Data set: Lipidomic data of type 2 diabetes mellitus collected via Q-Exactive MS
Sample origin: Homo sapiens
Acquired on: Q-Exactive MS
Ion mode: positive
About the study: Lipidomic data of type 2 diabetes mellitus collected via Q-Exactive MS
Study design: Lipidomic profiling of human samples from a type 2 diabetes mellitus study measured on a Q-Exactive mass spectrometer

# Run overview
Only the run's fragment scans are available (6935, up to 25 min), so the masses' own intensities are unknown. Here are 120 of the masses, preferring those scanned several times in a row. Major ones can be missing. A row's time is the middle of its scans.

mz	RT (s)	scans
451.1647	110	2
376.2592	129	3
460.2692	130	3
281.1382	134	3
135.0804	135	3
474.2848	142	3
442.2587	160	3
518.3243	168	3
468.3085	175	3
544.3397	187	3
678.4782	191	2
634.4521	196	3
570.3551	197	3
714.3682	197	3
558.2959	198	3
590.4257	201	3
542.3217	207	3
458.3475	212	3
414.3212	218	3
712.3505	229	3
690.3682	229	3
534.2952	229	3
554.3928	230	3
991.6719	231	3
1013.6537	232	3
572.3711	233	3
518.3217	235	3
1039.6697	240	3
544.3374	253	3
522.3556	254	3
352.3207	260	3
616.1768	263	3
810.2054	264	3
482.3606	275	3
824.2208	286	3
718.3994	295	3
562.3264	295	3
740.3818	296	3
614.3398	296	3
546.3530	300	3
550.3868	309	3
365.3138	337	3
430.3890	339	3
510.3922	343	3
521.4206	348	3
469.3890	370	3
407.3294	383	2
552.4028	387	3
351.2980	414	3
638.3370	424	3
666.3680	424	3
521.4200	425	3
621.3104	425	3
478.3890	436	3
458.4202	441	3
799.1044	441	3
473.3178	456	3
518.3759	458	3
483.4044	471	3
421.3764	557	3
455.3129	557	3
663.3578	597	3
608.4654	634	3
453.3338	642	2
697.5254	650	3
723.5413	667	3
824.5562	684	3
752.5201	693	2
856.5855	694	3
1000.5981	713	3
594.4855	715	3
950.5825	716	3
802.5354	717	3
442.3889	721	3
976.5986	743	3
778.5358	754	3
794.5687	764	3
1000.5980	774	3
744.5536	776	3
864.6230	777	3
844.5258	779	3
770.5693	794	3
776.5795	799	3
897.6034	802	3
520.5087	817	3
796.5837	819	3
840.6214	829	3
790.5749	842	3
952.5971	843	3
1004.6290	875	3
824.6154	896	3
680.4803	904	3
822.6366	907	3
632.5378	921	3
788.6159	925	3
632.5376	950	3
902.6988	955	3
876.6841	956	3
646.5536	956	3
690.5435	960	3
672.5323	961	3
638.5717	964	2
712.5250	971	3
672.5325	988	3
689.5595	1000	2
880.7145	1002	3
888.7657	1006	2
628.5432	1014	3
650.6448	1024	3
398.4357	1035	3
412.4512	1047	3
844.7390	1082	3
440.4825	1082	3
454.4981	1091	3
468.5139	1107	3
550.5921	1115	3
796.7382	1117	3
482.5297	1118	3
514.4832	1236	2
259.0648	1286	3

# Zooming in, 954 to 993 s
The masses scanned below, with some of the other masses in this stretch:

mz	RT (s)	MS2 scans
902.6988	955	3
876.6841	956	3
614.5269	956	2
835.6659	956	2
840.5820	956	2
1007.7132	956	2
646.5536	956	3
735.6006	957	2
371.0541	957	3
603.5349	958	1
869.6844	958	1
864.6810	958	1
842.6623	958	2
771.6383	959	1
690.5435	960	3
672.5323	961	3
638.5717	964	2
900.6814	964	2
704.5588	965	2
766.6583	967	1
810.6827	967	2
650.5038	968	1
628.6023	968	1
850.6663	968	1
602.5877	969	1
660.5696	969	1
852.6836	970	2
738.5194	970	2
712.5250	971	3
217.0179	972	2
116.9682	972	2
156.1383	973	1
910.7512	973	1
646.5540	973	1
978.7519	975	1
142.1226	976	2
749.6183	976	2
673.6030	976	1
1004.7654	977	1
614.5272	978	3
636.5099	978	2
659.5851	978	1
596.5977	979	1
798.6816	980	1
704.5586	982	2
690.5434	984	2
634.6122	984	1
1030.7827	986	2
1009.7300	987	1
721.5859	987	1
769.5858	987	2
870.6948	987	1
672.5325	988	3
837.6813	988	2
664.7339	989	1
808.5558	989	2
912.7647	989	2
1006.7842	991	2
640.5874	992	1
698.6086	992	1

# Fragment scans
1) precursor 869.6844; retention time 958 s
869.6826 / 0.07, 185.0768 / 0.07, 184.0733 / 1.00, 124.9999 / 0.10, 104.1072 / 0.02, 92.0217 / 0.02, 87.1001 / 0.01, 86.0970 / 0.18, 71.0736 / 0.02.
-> Likely the lipid PC 42:3 (C50H94NO8P, [M+H]+). What was isolated is the M+1 isotope of that ion. Confidence 0.80.

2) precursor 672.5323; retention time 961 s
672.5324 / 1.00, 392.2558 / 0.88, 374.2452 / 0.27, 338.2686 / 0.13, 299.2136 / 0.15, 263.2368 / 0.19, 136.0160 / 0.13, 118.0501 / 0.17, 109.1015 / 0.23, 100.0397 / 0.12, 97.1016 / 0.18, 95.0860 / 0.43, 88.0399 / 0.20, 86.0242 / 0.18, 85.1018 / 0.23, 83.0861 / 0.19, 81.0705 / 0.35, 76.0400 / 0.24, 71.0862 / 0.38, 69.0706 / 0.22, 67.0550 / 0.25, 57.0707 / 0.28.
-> Small ions: 118.0501 C4H8NO3+, 109.1015 C8H13+, 100.0397 C4H6NO2+, 97.1016 C7H13+, 95.0860 C7H11+, 88.0399 C3H6NO2+, 86.0242 C3H4NO2+, 85.1018 C6H13+, 83.0861 C6H11+, 81.0705 C6H9+, 76.0400 C2H6NO2+.

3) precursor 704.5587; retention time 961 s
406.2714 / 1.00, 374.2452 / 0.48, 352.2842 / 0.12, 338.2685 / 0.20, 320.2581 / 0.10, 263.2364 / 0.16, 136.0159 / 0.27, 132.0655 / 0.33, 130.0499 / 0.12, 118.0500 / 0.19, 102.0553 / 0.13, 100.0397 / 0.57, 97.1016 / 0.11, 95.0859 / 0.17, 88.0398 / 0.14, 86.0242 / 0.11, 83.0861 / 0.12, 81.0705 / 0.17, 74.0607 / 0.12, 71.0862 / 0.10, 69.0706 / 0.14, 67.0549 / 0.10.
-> Small ions: 132.0655 C5H10NO3+, 130.0499 C5H8NO3+, 118.0500 C4H8NO3+, 102.0553 C4H8NO2+, 100.0397 C4H6NO2+, 97.1016 C7H13+, 95.0859 C7H11+, 88.0398 C3H6NO2+, 86.0242 C3H4NO2+, 83.0861 C6H11+, 81.0705 C6H9+, 74.0607 C3H8NO+, 71.0862 C5H11+, 69.0706 C5H9+, 67.0549 C5H7+. Formula candidates: C41H74N3O6+ 0.15.

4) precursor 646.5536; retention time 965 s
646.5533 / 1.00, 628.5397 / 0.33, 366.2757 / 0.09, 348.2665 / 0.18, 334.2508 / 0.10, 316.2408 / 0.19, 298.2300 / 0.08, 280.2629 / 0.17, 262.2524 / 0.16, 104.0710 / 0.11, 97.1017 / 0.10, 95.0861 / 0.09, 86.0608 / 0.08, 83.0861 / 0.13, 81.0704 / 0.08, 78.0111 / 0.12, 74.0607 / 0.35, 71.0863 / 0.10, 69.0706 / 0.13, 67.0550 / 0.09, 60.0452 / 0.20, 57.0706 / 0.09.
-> Small ions: 104.0710 C4H10NO2+, 97.1017 C7H13+, 95.0861 C7H11+, 86.0608 C4H8NO+, 83.0861 C6H11+, 81.0704 C6H9+, 74.0607 C3H8NO+.

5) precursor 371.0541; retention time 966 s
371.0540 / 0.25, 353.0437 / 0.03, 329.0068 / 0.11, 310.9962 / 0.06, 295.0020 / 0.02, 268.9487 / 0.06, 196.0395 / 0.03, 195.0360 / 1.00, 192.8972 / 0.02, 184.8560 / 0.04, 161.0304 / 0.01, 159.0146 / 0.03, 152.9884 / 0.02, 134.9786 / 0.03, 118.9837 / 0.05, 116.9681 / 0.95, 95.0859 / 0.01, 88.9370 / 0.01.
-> Reads as metal adduct ion. Confidence 0.78.

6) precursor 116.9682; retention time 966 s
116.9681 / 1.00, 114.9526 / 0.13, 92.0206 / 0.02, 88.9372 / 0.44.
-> Reads as inorganic or metal-containing ion. Confidence 0.80.

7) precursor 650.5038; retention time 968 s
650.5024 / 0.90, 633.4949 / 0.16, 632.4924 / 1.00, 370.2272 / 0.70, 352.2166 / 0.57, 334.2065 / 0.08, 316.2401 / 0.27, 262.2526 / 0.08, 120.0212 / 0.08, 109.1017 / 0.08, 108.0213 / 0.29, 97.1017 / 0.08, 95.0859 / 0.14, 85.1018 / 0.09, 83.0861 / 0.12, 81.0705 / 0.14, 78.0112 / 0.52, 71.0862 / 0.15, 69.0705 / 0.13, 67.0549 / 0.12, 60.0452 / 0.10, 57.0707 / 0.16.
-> Small ions: 109.1017 C8H13+, 97.1017 C7H13+, 95.0859 C7H11+, 85.1018 C6H13+, 83.0861 C6H11+, 81.0705 C6H9+, 71.0862 C5H11+, 69.0705 C5H9+.

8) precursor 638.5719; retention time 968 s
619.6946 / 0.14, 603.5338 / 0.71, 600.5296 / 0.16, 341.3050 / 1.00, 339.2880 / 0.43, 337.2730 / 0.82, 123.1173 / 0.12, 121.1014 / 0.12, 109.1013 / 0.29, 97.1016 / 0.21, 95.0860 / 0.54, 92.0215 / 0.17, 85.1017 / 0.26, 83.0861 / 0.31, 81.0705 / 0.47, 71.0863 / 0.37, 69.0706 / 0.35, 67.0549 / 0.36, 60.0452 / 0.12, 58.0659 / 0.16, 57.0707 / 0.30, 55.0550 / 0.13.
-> Composition C39H76NO5+; not identified further. Confidence 1.00. Class: Glycerolipids.
Annotated peaks: 55.0550 C4H7+; 57.0707 C4H9+; 67.0549 C5H7+; 69.0706 C5H9+; 71.0863 C5H11+; 81.0705 C6H9+; 83.0861 C6H11+; 85.1017 C6H13+; 95.0860 C7H11+; 97.1016 C7H13+; 109.1013 C8H13+; 121.1014 C9H13+; 123.1173 C9H15+

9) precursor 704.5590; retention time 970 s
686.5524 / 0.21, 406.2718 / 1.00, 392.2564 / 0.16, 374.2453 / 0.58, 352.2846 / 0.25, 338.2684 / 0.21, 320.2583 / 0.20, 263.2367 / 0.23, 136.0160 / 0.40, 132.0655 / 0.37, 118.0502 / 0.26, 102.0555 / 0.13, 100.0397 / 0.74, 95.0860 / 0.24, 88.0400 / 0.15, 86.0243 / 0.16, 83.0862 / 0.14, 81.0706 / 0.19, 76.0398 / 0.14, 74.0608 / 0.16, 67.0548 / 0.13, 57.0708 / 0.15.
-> Small ions: 132.0655 C5H10NO3+, 118.0502 C4H8NO3+, 102.0555 C4H8NO2+, 100.0397 C4H6NO2+, 95.0860 C7H11+, 88.0400 C3H6NO2+, 86.0243 C3H4NO2+, 83.0862 C6H11+, 81.0706 C6H9+, 76.0398 C2H6NO2+, 74.0608 C3H8NO+, 67.0548 C5H7+.

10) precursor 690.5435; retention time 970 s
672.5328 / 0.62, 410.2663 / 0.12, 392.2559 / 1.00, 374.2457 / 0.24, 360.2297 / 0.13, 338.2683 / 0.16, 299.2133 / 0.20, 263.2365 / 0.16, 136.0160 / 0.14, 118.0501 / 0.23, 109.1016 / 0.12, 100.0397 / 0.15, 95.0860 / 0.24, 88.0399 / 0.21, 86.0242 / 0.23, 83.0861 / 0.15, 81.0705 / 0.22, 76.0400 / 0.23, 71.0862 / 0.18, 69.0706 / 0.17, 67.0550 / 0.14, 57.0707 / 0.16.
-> Small ions: 118.0501 C4H8NO3+, 109.1016 C8H13+, 100.0397 C4H6NO2+, 95.0860 C7H11+, 88.0399 C3H6NO2+, 86.0242 C3H4NO2+, 83.0861 C6H11+, 81.0705 C6H9+, 76.0400 C2H6NO2+.

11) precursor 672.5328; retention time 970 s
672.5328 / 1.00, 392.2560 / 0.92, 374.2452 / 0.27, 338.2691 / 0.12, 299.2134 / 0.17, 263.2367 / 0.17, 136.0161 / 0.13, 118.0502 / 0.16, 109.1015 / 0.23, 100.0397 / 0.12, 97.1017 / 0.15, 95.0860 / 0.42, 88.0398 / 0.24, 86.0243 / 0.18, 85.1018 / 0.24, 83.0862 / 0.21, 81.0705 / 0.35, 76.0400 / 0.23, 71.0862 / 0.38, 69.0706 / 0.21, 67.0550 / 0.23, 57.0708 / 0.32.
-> Small ions: 118.0502 C4H8NO3+, 109.1015 C8H13+, 100.0397 C4H6NO2+, 97.1017 C7H13+, 95.0860 C7H11+, 88.0398 C3H6NO2+, 86.0243 C3H4NO2+, 85.1018 C6H13+, 83.0862 C6H11+, 81.0705 C6H9+, 76.0400 C2H6NO2+.

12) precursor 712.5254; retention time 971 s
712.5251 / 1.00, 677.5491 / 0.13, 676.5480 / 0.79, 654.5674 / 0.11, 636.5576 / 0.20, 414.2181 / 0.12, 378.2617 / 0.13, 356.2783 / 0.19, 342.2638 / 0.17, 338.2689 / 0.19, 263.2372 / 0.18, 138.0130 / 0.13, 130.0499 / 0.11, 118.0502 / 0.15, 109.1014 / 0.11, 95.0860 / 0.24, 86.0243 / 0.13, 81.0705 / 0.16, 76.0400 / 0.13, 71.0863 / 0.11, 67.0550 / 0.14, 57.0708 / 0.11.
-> Small ions: 130.0499 C5H8NO3+, 118.0502 C4H8NO3+, 109.1014 C8H13+, 95.0860 C7H11+, 86.0243 C3H4NO2+, 81.0705 C6H9+, 76.0400 C2H6NO2+.

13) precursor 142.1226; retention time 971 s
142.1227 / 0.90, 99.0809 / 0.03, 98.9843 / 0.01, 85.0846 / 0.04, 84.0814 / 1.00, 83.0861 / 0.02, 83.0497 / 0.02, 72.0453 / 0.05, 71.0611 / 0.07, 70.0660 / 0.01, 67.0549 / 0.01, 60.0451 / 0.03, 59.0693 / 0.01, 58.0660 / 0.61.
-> Likely formula C8H15NO ([M+H]+, ion C8H16NO+). Confidence 0.72.
Annotated peaks: 58.0660 C3H8N+ (loss of C5H8O); 72.0453 C3H6NO+ (loss of C5H10); 84.0814 C5H10N+ (loss of C3H6O); 142.1227 C8H16NO+ precursor

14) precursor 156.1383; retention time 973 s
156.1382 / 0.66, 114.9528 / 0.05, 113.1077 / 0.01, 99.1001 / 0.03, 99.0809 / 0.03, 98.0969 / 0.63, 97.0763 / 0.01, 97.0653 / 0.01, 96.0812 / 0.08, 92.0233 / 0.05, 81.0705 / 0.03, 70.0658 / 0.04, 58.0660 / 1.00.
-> [M+H]+ of C9H17NO; best candidate, uncertain: Triacetonamine, CC1(C)CC(=O)CC(C)(C)N1. Confidence 0.66.
Ranked candidates for C9H17NO [M+H]+: 0.66 Triacetonamine, CC1(C)CC(=O)CC(C)(C)N1; 0.34 not listed
Annotated peaks: 58.0660 C3H8N+ (loss of C6H10O); 70.0658 C4H8N+ (loss of C5H10O); 96.0812 C6H10N+ (loss of C3H8O); 98.0969 C6H12N+ (loss of C3H6O); 156.1382 C9H18NO+ precursor

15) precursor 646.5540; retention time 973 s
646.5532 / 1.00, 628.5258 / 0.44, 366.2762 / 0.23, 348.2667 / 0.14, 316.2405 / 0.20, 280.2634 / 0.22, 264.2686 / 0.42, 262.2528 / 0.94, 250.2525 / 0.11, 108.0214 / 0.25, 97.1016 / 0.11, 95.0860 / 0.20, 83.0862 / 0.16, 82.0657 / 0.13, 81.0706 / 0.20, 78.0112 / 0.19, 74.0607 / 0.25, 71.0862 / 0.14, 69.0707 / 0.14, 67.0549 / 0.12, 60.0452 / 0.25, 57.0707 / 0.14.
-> Small ions: 97.1016 C7H13+, 95.0860 C7H11+, 83.0862 C6H11+, 82.0657 C5H8N+, 81.0706 C6H9+, 74.0607 C3H8NO+, 71.0862 C5H11+.

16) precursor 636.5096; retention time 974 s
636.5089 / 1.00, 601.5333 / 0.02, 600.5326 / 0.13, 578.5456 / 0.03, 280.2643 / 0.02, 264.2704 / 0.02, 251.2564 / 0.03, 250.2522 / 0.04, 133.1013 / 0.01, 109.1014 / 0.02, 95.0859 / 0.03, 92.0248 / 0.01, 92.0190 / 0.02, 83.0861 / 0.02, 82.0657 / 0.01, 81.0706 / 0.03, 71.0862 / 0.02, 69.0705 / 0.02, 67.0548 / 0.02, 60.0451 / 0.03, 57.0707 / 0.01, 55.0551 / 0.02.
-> Small ions: 133.1013 C10H13+, 109.1014 C8H13+, 95.0859 C7H11+, 92.0248 C4H2N3+, 83.0861 C6H11+, 82.0657 C5H8N+, 81.0706 C6H9+, 71.0862 C5H11+, 69.0705 C5H9+, 67.0548 C5H7+.

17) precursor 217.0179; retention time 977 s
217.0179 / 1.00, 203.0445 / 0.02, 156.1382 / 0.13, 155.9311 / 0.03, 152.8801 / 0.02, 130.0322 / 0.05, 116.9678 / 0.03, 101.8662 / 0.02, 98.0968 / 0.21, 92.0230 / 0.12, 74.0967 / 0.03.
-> Unassigned.

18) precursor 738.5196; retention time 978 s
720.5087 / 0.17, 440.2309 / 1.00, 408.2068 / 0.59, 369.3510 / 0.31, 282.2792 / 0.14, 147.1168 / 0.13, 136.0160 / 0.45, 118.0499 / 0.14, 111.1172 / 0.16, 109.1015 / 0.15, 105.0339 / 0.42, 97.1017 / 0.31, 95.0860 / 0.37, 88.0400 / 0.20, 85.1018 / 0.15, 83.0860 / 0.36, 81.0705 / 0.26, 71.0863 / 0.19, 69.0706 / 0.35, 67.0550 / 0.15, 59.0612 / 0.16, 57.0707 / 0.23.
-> Small ions: 118.0499 C4H8NO3+, 111.1172 C8H15+, 109.1015 C8H13+, 97.1017 C7H13+, 95.0860 C7H11+, 88.0400 C3H6NO2+, 85.1018 C6H13+, 83.0860 C6H11+, 81.0705 C6H9+.

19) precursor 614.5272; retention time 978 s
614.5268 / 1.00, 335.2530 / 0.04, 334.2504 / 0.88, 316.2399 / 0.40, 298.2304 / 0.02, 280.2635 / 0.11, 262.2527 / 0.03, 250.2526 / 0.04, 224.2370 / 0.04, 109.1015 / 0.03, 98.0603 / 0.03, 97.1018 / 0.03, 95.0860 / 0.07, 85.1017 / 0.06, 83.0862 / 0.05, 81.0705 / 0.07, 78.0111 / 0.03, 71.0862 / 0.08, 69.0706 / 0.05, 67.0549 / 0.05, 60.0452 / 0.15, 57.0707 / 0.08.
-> Best ion formula, uncertain: C38H73KNO2+. Another ion of the same compound would help confirm this.

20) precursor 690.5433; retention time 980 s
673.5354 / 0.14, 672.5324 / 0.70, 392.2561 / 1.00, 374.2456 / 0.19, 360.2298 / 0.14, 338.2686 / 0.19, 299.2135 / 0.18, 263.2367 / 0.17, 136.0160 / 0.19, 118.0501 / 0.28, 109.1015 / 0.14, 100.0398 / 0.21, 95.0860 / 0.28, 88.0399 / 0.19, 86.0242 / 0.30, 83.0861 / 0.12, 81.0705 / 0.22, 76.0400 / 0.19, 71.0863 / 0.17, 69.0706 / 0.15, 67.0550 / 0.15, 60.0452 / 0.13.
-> Small ions: 118.0501 C4H8NO3+, 109.1015 C8H13+, 100.0398 C4H6NO2+, 95.0860 C7H11+, 88.0399 C3H6NO2+, 86.0242 C3H4NO2+, 83.0861 C6H11+, 81.0705 C6H9+, 76.0400 C2H6NO2+.

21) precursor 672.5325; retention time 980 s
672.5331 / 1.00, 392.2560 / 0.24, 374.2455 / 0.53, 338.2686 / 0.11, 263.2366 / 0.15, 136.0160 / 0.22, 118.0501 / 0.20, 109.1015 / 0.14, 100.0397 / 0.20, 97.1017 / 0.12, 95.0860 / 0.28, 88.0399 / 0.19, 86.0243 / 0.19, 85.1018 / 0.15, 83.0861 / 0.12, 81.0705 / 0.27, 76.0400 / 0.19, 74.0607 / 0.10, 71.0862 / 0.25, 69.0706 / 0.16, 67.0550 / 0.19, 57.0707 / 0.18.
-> Small ions: 118.0501 C4H8NO3+, 109.1015 C8H13+, 100.0397 C4H6NO2+, 97.1017 C7H13+, 95.0860 C7H11+, 88.0399 C3H6NO2+, 86.0243 C3H4NO2+, 85.1018 C6H13+, 83.0861 C6H11+, 81.0705 C6H9+, 76.0400 C2H6NO2+, 74.0607 C3H8NO+.

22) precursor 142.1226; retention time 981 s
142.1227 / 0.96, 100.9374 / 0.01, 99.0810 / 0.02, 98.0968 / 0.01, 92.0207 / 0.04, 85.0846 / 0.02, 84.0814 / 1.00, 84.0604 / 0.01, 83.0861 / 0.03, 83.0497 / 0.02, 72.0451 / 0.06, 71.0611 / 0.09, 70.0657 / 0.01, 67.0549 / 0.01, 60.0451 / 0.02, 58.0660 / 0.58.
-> Likely formula C8H15NO ([M+H]+, ion C8H16NO+). Confidence 0.72.
Annotated peaks: 58.0660 C3H8N+ (loss of C5H8O); 72.0451 C3H6NO+ (loss of C5H10); 84.0814 C5H10N+ (loss of C3H6O); 142.1227 C8H16NO+ precursor

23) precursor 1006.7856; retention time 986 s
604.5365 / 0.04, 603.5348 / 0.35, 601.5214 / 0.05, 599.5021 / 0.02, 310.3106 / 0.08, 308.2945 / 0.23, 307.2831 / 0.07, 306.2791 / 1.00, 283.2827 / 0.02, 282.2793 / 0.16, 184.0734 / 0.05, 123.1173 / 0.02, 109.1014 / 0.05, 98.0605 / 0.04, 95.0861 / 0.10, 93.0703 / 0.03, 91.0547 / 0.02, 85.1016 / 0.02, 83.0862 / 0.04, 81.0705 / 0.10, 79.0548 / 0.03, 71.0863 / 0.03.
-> Best ion formula, uncertain: C59H109NO9P+. Confidence 0.56.
Ranked candidates for C59H108NO9P [M+H]+: 0.07 CCCCCC=CCC=CCCCCCCCC(=O)NCCOP(=O)(O)OCC(COC(=O)CCCCCCCCCCCCCCCCC)OC(=O)CCCCCCCC=CCC=CCCCCC; 0.04 CCCCCC=CCC=CCCCCCCCCCC(=O)OC(COC(=O)CCCCCCCCCCCCCCC)COP(=O)(O)OCCNC(=O)CCCCCCCC=CCC=CCCCCC; 0.04 CCCCCC=CCC=CCCCCCCCCCC(=O)OCC(COP(=O)(O)OCCNC(=O)CCCCCCCC=CCC=CCCCCC)OC(=O)CCCCCCCCCCCCCCC; 0.85 not listed
Annotated peaks: 81.0705 C6H9+; 83.0862 C6H11+; 95.0861 C7H11+; 98.0605 C5H8NO+; 109.1014 C8H13+; 184.0734 C5H15NO4P+; 282.2793 C18H36NO+; 306.2791 C20H36NO+; 310.3106 C20H40NO+; 601.5214 C39H69O4+; 603.5348 C39H71O4+

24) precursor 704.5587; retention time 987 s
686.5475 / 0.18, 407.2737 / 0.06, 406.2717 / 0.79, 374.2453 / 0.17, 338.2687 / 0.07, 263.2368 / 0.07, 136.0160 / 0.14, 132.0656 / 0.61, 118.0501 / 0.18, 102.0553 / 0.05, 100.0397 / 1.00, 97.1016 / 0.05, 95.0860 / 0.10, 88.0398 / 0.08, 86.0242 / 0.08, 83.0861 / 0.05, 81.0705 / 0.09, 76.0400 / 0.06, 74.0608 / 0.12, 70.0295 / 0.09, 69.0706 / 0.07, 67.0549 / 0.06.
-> Small ions: 132.0656 C5H10NO3+, 118.0501 C4H8NO3+, 102.0553 C4H8NO2+, 100.0397 C4H6NO2+, 97.1016 C7H13+, 95.0860 C7H11+, 88.0398 C3H6NO2+, 86.0242 C3H4NO2+, 83.0861 C6H11+, 81.0705 C6H9+, 76.0400 C2H6NO2+, 67.0549 C5H7+. Formula candidates: C41H74N3O6+ 0.14.

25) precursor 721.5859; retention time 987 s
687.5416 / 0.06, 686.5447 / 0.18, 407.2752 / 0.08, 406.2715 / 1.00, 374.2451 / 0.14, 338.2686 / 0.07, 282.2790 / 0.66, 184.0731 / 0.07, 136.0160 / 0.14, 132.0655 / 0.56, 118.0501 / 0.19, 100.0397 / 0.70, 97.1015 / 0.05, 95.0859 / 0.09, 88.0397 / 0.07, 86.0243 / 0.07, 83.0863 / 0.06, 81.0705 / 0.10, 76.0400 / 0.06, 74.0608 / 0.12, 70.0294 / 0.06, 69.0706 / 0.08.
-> Small ions: 132.0655 C5H10NO3+, 118.0501 C4H8NO3+, 100.0397 C4H6NO2+, 97.1015 C7H13+, 95.0859 C7H11+, 88.0397 C3H6NO2+, 86.0243 C3H4NO2+, 81.0705 C6H9+, 76.0400 C2H6NO2+, 70.0294 C3H4NO+.

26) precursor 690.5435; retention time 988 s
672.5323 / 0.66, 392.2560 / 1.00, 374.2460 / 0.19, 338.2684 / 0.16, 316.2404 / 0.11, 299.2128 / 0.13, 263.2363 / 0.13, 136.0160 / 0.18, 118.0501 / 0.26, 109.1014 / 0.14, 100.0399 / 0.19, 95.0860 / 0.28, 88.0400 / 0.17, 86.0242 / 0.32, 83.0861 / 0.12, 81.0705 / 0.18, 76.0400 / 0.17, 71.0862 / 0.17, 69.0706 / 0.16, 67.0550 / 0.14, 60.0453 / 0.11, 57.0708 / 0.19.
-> Small ions: 118.0501 C4H8NO3+, 109.1014 C8H13+, 100.0399 C4H6NO2+, 95.0860 C7H11+, 88.0400 C3H6NO2+, 86.0242 C3H4NO2+, 83.0861 C6H11+, 81.0705 C6H9+, 76.0400 C2H6NO2+.

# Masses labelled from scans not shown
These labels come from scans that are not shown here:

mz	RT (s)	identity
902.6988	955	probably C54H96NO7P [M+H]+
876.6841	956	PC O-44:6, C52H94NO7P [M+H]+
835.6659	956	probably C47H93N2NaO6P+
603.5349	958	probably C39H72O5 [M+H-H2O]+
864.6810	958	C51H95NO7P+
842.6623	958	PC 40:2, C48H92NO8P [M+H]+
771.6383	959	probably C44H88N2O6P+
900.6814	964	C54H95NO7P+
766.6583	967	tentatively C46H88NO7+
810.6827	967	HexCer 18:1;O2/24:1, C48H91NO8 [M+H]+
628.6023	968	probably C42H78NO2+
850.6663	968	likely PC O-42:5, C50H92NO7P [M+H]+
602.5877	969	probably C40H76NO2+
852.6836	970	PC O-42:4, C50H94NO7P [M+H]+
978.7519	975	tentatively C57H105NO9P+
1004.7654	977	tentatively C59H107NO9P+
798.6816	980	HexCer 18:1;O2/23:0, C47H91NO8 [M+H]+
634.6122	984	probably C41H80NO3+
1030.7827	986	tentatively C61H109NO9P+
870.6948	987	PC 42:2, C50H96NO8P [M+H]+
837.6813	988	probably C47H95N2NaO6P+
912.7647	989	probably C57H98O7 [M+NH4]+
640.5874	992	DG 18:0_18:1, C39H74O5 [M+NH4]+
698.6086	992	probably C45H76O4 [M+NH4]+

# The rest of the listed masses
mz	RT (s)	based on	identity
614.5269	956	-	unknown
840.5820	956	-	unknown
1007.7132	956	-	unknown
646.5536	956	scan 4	unknown
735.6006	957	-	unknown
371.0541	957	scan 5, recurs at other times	probably a metal adduct ion (perhaps background, or a peak's tail)
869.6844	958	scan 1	perhaps an isotope peak of C50H95NO8P+
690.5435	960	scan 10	unknown
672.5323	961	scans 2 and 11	unknown
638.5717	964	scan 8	C39H76NO5+
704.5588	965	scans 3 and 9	unknown
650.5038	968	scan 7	unknown
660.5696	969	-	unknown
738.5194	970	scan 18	unknown
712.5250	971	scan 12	unknown
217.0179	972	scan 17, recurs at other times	unknown (perhaps background, or a peak's tail)
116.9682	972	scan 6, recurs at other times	probably an inorganic or metal-containing ion (perhaps background, or a peak's tail)
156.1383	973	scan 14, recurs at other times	tentatively Triacetonamine, C9H17NO [M+H]+, usually a lab contaminant (perhaps background, or a peak's tail)
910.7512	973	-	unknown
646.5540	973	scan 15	unknown
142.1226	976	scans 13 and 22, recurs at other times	probably C8H15NO [M+H]+ (perhaps background, or a peak's tail)
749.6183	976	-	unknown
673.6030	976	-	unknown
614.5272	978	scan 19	tentatively C38H73KNO2+
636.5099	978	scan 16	unknown
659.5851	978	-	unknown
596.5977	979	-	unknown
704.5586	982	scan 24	unknown
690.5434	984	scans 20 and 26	unknown
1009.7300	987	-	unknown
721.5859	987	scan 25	unknown
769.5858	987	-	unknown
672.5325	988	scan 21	unknown
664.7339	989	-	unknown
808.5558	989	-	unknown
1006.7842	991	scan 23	tentatively C59H109NO9P+